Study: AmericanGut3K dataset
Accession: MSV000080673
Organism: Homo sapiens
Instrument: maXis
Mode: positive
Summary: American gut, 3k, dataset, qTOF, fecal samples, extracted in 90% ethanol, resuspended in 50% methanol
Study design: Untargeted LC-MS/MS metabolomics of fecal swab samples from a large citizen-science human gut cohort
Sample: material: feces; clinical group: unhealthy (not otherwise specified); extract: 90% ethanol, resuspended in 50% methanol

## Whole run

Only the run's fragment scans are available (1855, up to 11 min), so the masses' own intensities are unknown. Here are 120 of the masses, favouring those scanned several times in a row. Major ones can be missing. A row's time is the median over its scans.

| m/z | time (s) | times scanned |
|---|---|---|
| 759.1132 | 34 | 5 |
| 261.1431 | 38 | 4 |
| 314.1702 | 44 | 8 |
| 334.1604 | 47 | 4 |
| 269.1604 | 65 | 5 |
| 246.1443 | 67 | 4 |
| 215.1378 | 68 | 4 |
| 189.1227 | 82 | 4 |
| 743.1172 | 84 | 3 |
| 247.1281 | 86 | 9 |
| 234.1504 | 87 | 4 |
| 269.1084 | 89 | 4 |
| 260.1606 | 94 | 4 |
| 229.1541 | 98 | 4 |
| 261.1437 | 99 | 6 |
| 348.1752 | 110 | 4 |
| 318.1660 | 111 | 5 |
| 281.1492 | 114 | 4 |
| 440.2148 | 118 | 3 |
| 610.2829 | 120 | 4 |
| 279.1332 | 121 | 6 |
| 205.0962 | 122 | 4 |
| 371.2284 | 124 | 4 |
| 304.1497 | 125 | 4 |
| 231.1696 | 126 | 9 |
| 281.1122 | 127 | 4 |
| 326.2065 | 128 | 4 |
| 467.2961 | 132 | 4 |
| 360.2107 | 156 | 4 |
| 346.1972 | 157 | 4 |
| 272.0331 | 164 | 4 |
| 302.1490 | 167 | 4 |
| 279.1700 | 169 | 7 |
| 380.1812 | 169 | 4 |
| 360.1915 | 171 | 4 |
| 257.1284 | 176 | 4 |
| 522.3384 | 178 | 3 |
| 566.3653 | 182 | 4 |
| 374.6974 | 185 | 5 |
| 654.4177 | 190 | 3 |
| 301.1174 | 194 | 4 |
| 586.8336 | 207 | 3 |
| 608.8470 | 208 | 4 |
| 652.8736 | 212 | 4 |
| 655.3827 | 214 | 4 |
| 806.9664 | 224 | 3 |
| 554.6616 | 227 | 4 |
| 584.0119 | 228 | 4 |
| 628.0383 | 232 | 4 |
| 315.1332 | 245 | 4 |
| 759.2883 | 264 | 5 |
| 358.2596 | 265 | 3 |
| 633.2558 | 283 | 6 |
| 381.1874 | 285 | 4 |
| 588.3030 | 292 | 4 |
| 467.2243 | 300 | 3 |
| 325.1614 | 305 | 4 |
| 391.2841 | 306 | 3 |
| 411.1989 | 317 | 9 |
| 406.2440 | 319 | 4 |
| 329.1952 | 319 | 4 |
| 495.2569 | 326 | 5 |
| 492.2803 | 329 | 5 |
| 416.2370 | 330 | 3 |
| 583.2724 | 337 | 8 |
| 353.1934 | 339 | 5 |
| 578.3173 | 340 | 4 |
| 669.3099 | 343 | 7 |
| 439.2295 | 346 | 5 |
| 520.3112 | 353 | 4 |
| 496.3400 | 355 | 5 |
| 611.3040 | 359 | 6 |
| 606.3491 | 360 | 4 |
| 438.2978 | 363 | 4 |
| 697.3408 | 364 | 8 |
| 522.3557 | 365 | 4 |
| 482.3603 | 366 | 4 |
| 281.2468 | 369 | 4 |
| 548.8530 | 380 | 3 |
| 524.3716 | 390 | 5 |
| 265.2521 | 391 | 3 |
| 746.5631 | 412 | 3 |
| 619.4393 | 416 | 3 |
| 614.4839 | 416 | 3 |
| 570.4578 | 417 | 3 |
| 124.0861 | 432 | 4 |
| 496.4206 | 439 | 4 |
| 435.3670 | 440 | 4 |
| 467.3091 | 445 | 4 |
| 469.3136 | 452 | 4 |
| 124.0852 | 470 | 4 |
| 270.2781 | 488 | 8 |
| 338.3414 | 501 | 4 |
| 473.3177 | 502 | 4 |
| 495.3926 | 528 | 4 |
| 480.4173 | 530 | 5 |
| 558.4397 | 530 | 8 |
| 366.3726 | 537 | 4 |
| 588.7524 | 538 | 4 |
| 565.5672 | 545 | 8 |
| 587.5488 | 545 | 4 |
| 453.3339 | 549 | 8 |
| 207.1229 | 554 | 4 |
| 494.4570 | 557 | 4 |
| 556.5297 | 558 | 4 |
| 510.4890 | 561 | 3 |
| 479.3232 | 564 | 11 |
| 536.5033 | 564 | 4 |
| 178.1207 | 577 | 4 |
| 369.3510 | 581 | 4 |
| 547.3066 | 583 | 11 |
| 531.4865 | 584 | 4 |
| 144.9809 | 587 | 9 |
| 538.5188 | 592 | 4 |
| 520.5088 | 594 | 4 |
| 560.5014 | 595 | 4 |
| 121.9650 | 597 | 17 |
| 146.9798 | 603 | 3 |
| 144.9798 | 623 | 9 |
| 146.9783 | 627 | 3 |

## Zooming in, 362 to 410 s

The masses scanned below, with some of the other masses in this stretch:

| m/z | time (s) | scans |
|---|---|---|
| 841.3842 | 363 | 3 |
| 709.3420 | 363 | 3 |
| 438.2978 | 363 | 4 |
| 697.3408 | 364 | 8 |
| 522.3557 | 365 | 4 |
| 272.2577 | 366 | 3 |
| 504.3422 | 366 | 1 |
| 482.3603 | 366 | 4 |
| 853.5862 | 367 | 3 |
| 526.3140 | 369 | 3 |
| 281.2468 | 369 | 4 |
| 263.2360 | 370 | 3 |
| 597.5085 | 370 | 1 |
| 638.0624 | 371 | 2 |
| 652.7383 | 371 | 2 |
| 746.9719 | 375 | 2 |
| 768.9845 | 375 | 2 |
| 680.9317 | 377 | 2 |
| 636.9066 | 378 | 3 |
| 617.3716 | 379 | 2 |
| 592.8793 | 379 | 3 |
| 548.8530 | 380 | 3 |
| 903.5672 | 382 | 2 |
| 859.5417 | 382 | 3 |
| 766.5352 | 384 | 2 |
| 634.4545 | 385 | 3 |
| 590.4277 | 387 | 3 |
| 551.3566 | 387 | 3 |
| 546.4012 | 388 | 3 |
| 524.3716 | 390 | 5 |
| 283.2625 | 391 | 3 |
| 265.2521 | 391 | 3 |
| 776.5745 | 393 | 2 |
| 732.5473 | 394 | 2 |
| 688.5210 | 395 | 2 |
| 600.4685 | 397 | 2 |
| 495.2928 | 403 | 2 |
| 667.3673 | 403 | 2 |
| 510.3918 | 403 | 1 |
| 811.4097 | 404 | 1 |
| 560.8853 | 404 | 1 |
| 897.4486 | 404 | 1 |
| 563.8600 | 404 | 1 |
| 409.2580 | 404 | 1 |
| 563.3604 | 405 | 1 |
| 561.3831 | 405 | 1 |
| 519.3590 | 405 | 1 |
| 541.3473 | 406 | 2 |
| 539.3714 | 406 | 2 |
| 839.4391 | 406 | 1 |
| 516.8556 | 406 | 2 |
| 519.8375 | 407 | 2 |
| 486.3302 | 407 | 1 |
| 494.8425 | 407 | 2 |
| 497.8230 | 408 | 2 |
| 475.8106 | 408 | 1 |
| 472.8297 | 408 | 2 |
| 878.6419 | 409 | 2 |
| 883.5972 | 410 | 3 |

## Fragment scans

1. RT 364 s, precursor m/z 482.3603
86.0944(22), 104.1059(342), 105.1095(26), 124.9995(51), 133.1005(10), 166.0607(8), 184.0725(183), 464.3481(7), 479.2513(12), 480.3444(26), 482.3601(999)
Probably LPC O-16:0, C24H52NO6P, as [M+H]+. Estimated probability 0.90.
Peak assignments:
  104.1059 = C5H14NO+
  124.9995 = C2H6O4P+
  184.0725 = C5H15NO4P+
  482.3601 = C24H53NO6P+ precursor

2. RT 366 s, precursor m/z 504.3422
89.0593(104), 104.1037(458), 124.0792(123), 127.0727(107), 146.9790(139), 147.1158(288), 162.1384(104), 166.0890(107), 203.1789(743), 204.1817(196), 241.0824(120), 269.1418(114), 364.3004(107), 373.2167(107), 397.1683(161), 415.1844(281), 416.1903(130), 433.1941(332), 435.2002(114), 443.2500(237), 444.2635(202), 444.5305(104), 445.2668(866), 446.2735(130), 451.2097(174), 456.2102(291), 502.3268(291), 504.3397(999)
Appears at about the same time as scan 1, and together they fit one molecule, C24H52NO6P, as [M+H]+ there and [M+Na]+ here. That would make the ion C24H52NNaO6P+.

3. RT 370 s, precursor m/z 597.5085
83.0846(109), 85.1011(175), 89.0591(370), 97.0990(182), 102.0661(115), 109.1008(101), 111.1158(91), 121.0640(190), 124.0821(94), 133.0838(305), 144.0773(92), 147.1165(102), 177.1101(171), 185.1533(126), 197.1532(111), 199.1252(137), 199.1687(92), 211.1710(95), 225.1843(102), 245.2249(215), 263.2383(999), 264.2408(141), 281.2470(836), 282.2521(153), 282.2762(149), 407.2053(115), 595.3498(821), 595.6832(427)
Ion formula C36H69O6+; adduct and structure open.

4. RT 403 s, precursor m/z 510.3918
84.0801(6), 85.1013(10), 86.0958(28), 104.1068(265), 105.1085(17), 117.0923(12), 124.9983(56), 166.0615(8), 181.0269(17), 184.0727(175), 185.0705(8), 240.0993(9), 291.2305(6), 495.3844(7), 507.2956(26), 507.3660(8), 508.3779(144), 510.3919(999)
Ion C26H57NO6P+, likely [M+H]+ of C26H56NO6P; structure open. Estimated probability 0.98. Class: Glycerophospholipids.
Peak assignments:
  86.0958 = C5H12N+
  104.1068 = C5H14NO+
  124.9983 = C2H6O4P+
  184.0727 = C5H15NO4P+
  510.3919 = C26H57NO6P+ precursor

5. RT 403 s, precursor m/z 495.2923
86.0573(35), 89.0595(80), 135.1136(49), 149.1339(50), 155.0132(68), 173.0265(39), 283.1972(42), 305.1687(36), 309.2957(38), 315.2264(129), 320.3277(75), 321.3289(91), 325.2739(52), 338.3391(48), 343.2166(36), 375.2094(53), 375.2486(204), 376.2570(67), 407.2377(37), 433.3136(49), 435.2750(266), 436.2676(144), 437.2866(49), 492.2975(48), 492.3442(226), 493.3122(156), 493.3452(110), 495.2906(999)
Ion formula probably C25H44NaO8+. This scan alone may not settle the call.

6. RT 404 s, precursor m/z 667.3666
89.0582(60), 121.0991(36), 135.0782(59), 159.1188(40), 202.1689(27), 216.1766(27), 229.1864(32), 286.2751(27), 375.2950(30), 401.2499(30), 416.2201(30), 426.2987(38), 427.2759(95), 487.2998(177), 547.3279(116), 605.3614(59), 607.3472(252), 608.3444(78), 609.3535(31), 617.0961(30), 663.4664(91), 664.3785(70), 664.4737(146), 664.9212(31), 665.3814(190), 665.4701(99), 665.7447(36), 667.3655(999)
Mass differences fit C6H12O6 to 487.2998. Low-mass fragments fit 89.0582 C4H9O2+. Commonly read as 89.0582 (polyethylene glycol unit), though other structures fit. Formula: undetermined. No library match.

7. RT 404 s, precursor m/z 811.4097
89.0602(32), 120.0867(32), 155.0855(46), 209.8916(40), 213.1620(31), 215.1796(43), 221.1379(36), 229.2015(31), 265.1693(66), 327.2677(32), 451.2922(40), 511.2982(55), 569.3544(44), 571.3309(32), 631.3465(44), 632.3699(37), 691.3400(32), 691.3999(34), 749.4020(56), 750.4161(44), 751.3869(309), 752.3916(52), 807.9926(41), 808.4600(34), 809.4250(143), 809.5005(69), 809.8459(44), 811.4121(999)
Mass differences fit C2H4O2 to 751.3869, C6H12O6 to 631.3465. Low-mass fragments fit 155.0855 C12H11+, 89.0602 C4H9O2+. Formula: undetermined. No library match.

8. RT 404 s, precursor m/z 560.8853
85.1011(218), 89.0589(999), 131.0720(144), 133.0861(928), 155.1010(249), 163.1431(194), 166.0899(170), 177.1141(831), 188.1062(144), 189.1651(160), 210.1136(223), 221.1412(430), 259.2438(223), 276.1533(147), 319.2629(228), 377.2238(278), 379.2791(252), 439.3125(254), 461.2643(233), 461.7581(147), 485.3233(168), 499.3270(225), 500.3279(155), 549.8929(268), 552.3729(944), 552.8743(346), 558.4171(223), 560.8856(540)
Low-mass fragments fit 163.1431 C7H19N2O2+, 133.0861 C6H13O3+, 89.0589 C4H9O2+, 85.1011 C6H13+. Commonly read as 133.0861 (polyethylene glycol unit), 89.0589 (polyethylene glycol unit), though other structures fit. Formula: undetermined. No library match.

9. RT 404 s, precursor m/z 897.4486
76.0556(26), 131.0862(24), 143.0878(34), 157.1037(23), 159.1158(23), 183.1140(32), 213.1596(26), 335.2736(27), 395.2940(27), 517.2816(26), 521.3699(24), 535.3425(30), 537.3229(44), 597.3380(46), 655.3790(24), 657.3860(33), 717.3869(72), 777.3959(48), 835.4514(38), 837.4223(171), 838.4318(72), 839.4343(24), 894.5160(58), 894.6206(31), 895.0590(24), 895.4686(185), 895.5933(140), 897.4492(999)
Mass differences fit C2H4O2 to 837.4223. Low-mass fragments fit 159.1158 C12H15+. Formula: undetermined. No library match.

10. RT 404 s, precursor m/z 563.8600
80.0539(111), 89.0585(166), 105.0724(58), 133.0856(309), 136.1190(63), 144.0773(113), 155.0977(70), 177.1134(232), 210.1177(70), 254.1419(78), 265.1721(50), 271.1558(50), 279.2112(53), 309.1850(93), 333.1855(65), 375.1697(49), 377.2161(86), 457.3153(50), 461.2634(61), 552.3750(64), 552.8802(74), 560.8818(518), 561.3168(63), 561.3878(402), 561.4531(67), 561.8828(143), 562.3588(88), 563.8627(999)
Low-mass fragments fit 133.0856 C6H13O3+, 89.0585 C4H9O2+. Commonly read as 133.0856 (polyethylene glycol unit), 89.0585 (polyethylene glycol unit), though other structures fit. Formula: undetermined. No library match.

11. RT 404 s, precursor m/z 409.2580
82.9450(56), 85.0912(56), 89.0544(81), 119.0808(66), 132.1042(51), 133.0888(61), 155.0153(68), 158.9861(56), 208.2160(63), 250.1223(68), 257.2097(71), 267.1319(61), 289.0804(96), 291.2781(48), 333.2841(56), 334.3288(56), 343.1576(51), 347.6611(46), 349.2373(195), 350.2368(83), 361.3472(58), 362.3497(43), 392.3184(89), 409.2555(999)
Ion formula probably C21H38NaO6+. This scan alone may not settle the call.

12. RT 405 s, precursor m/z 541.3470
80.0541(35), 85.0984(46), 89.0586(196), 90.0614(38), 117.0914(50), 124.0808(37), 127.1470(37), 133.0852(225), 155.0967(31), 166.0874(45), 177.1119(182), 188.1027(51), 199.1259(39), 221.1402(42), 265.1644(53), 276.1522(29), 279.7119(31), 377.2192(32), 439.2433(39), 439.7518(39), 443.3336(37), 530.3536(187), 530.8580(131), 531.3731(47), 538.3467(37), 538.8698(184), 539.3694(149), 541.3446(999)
Low-mass fragments fit 127.1470 C9H19+, 117.0914 C6H13O2+, 89.0586 C4H9O2+. Commonly read as 89.0586 (polyethylene glycol unit), though other structures fit. Formula: undetermined. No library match.

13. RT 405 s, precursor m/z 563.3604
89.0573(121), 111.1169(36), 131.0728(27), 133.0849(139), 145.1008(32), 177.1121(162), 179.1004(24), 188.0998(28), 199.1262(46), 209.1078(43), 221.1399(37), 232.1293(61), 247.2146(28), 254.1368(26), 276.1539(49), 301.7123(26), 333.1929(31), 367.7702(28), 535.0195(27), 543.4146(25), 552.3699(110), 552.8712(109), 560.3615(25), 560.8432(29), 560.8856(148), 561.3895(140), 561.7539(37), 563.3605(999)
Low-mass fragments fit 145.1008 C11H13+, 111.1169 C8H15+. Formula: undetermined. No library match.

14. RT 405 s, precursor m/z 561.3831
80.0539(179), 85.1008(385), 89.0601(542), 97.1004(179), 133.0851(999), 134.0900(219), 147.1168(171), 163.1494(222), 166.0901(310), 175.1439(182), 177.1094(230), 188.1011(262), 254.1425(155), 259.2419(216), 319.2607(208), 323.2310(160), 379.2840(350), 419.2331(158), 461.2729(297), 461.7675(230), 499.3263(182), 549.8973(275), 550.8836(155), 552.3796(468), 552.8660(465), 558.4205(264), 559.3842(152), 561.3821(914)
Low-mass fragments fit 147.1168 C11H15+, 97.1004 C7H13+, 89.0601 C4H9O2+, 85.1008 C6H13+. Commonly read as 89.0601 (polyethylene glycol unit), though other structures fit. Formula: undetermined. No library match.

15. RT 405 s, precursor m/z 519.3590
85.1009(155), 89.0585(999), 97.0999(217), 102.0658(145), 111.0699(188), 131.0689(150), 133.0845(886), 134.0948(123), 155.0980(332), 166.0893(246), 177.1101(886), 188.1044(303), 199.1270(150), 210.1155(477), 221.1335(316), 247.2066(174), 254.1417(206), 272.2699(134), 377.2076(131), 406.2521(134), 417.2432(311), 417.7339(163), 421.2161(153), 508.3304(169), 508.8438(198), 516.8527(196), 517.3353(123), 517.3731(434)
Low-mass fragments fit 97.0999 C7H13+, 89.0585 C4H9O2+, 85.1009 C6H13+. Commonly read as 89.0585 (polyethylene glycol unit), though other structures fit. Formula: undetermined. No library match.

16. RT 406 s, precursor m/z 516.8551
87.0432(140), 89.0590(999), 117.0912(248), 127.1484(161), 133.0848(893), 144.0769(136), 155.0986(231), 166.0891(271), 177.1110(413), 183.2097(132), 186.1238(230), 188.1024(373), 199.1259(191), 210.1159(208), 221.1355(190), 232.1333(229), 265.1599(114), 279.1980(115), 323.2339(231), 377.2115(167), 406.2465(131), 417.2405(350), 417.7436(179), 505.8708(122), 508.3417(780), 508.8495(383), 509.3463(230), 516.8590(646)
Low-mass fragments fit 127.1484 C9H19+, 117.0912 C6H13O2+, 89.0590 C4H9O2+, 87.0432 C4H7O2+. Commonly read as 89.0590 (polyethylene glycol unit), though other structures fit. Formula: undetermined. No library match.

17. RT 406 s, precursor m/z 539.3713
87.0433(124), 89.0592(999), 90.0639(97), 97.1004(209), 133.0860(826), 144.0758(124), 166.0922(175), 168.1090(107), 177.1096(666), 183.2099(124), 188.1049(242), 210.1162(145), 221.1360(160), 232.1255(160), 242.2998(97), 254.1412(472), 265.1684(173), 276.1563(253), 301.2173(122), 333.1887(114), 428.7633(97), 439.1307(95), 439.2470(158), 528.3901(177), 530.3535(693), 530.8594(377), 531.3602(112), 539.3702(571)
Low-mass fragments fit 144.0758 C5H10N3O2+, 133.0860 C6H13O3+, 97.1004 C7H13+, 89.0592 C4H9O2+, 87.0433 C4H7O2+. Commonly read as 133.0860 (polyethylene glycol unit), 89.0592 (polyethylene glycol unit), though other structures fit. Formula: undetermined. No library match.

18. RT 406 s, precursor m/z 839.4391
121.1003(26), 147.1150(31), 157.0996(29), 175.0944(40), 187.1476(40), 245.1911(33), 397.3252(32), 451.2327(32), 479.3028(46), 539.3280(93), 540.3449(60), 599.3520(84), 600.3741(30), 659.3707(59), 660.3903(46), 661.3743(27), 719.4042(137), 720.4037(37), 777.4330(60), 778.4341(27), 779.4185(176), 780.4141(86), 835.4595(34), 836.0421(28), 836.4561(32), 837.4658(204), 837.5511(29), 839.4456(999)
Mass differences fit C6H12O6 to 659.3707. Low-mass fragments fit 157.0996 C12H13+, 121.1003 C9H13+. Formula: undetermined. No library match.

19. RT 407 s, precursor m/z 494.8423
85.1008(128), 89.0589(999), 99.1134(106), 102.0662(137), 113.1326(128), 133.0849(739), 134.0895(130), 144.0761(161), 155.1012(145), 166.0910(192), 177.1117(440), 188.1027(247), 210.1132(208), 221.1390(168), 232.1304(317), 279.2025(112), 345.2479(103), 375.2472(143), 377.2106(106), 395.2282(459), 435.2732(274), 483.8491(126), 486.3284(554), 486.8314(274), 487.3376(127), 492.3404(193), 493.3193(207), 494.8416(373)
Low-mass fragments fit 113.1326 C8H17+, 89.0589 C4H9O2+, 85.1008 C6H13+. Commonly read as 89.0589 (polyethylene glycol unit), though other structures fit. Formula: undetermined. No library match.

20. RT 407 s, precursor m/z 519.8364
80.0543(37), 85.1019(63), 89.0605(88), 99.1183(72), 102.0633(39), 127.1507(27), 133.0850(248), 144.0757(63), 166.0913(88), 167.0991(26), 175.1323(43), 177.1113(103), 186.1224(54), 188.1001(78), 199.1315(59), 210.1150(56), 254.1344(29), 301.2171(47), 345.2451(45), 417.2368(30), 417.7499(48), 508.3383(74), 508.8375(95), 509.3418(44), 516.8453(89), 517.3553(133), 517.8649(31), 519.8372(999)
Low-mass fragments fit 144.0757 C5H10N3O2+. Formula: undetermined. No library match.

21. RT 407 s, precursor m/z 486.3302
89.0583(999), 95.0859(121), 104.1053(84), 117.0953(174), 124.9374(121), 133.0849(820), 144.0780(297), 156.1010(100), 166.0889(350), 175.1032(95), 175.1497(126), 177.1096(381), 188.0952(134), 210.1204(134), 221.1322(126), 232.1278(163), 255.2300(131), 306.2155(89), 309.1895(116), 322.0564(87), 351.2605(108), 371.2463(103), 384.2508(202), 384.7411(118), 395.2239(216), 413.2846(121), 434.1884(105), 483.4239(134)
Low-mass fragments fit 95.0859 C7H11+, 89.0583 C4H9O2+. Commonly read as 89.0583 (polyethylene glycol unit), though other structures fit. Formula: undetermined. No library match.

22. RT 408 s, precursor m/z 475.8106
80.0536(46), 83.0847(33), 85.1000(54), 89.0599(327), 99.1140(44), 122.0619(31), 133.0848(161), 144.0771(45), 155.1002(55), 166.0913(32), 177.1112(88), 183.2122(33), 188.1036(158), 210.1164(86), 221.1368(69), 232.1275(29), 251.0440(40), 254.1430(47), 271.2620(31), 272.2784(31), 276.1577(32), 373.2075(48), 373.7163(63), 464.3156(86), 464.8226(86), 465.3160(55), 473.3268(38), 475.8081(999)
Low-mass fragments fit 89.0599 C4H9O2+, 85.1000 C6H13+, 83.0847 C6H11+. Commonly read as 89.0599 (polyethylene glycol unit), though other structures fit. Formula: undetermined. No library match.

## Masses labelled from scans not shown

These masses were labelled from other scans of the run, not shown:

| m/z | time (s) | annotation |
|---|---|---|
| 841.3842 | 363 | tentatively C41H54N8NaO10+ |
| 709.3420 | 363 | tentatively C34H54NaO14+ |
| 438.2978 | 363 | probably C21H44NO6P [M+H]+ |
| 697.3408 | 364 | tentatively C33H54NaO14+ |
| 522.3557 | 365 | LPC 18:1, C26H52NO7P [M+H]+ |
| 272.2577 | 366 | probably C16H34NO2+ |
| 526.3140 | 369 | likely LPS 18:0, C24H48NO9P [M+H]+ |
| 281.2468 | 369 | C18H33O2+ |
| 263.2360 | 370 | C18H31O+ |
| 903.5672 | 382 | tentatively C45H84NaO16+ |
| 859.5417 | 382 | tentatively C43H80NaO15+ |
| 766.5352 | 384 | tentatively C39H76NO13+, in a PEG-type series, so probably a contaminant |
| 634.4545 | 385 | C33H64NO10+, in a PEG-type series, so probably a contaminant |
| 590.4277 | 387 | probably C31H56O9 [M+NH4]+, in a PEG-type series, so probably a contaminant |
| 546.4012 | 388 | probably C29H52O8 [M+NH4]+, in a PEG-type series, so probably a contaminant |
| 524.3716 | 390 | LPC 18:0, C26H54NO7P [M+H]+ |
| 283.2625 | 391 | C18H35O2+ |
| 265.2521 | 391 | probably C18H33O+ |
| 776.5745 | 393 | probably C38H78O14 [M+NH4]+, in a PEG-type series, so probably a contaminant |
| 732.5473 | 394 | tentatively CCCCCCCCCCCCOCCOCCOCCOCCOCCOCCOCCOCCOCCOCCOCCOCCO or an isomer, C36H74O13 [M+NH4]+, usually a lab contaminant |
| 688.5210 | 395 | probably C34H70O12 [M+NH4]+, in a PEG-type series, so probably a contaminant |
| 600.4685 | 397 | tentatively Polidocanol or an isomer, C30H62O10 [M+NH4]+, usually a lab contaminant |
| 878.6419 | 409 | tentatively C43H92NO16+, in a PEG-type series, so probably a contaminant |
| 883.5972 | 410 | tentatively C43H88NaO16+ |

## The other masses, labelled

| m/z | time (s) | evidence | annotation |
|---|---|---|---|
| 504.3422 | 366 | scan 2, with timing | probably [M+Na]+ of the molecule that gives 482.3603 (likely LPC O-16:0) |
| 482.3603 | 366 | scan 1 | likely LPC O-16:0, C24H52NO6P [M+H]+ |
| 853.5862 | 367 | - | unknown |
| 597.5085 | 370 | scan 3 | probably C36H69O6+ |
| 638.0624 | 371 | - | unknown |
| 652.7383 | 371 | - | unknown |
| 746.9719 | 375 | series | likely a PEG-type polymer or detergent, in a series with steps of C2H4O |
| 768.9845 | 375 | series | likely a PEG-type polymer or detergent, in a series with steps of C2H4O |
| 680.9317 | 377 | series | likely a PEG-type polymer or detergent, in a series with steps of C2H4O |
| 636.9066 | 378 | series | likely a PEG-type polymer or detergent, in a series with steps of C2H4O |
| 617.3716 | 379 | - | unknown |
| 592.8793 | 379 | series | likely a PEG-type polymer or detergent, in a series with steps of C2H4O |
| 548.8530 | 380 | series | likely a PEG-type polymer or detergent, in a series with steps of C2H4O |
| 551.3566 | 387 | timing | probably [M+Na]+ of the molecule that gives 546.4012 (C29H52O8), in a PEG-type series, so probably a contaminant |
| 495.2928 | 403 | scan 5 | tentatively C25H44NaO8+ |
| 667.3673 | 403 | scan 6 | unknown |
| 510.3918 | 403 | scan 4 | probably C26H56NO6P [M+H]+ |
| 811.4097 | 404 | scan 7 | unknown |
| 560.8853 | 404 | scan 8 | unknown |
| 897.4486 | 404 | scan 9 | unknown |
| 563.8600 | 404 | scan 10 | unknown |
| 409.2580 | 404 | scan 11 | tentatively C21H38NaO6+ |
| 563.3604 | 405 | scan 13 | unknown |
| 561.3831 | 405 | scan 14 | unknown |
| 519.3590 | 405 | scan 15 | unknown |
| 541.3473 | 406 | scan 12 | unknown |
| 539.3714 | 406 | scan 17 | unknown |
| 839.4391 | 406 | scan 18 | unknown |
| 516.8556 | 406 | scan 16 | unknown |
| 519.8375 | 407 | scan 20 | unknown |
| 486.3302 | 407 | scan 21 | unknown |
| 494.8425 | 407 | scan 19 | unknown |
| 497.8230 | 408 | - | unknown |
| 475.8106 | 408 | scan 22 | unknown |
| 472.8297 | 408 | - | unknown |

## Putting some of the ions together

- At 366 s, 2 masses probably come from one molecule, likely LPC O-16:0 (C24H52NO6P): 482.3603 [M+H]+ and 504.3422 [M+Na]+.
- At 388 s, 2 masses probably come from one molecule, C29H52O8, in a PEG-type series, so probably a contaminant: 546.4012 [M+NH4]+ and 551.3566 [M+Na]+.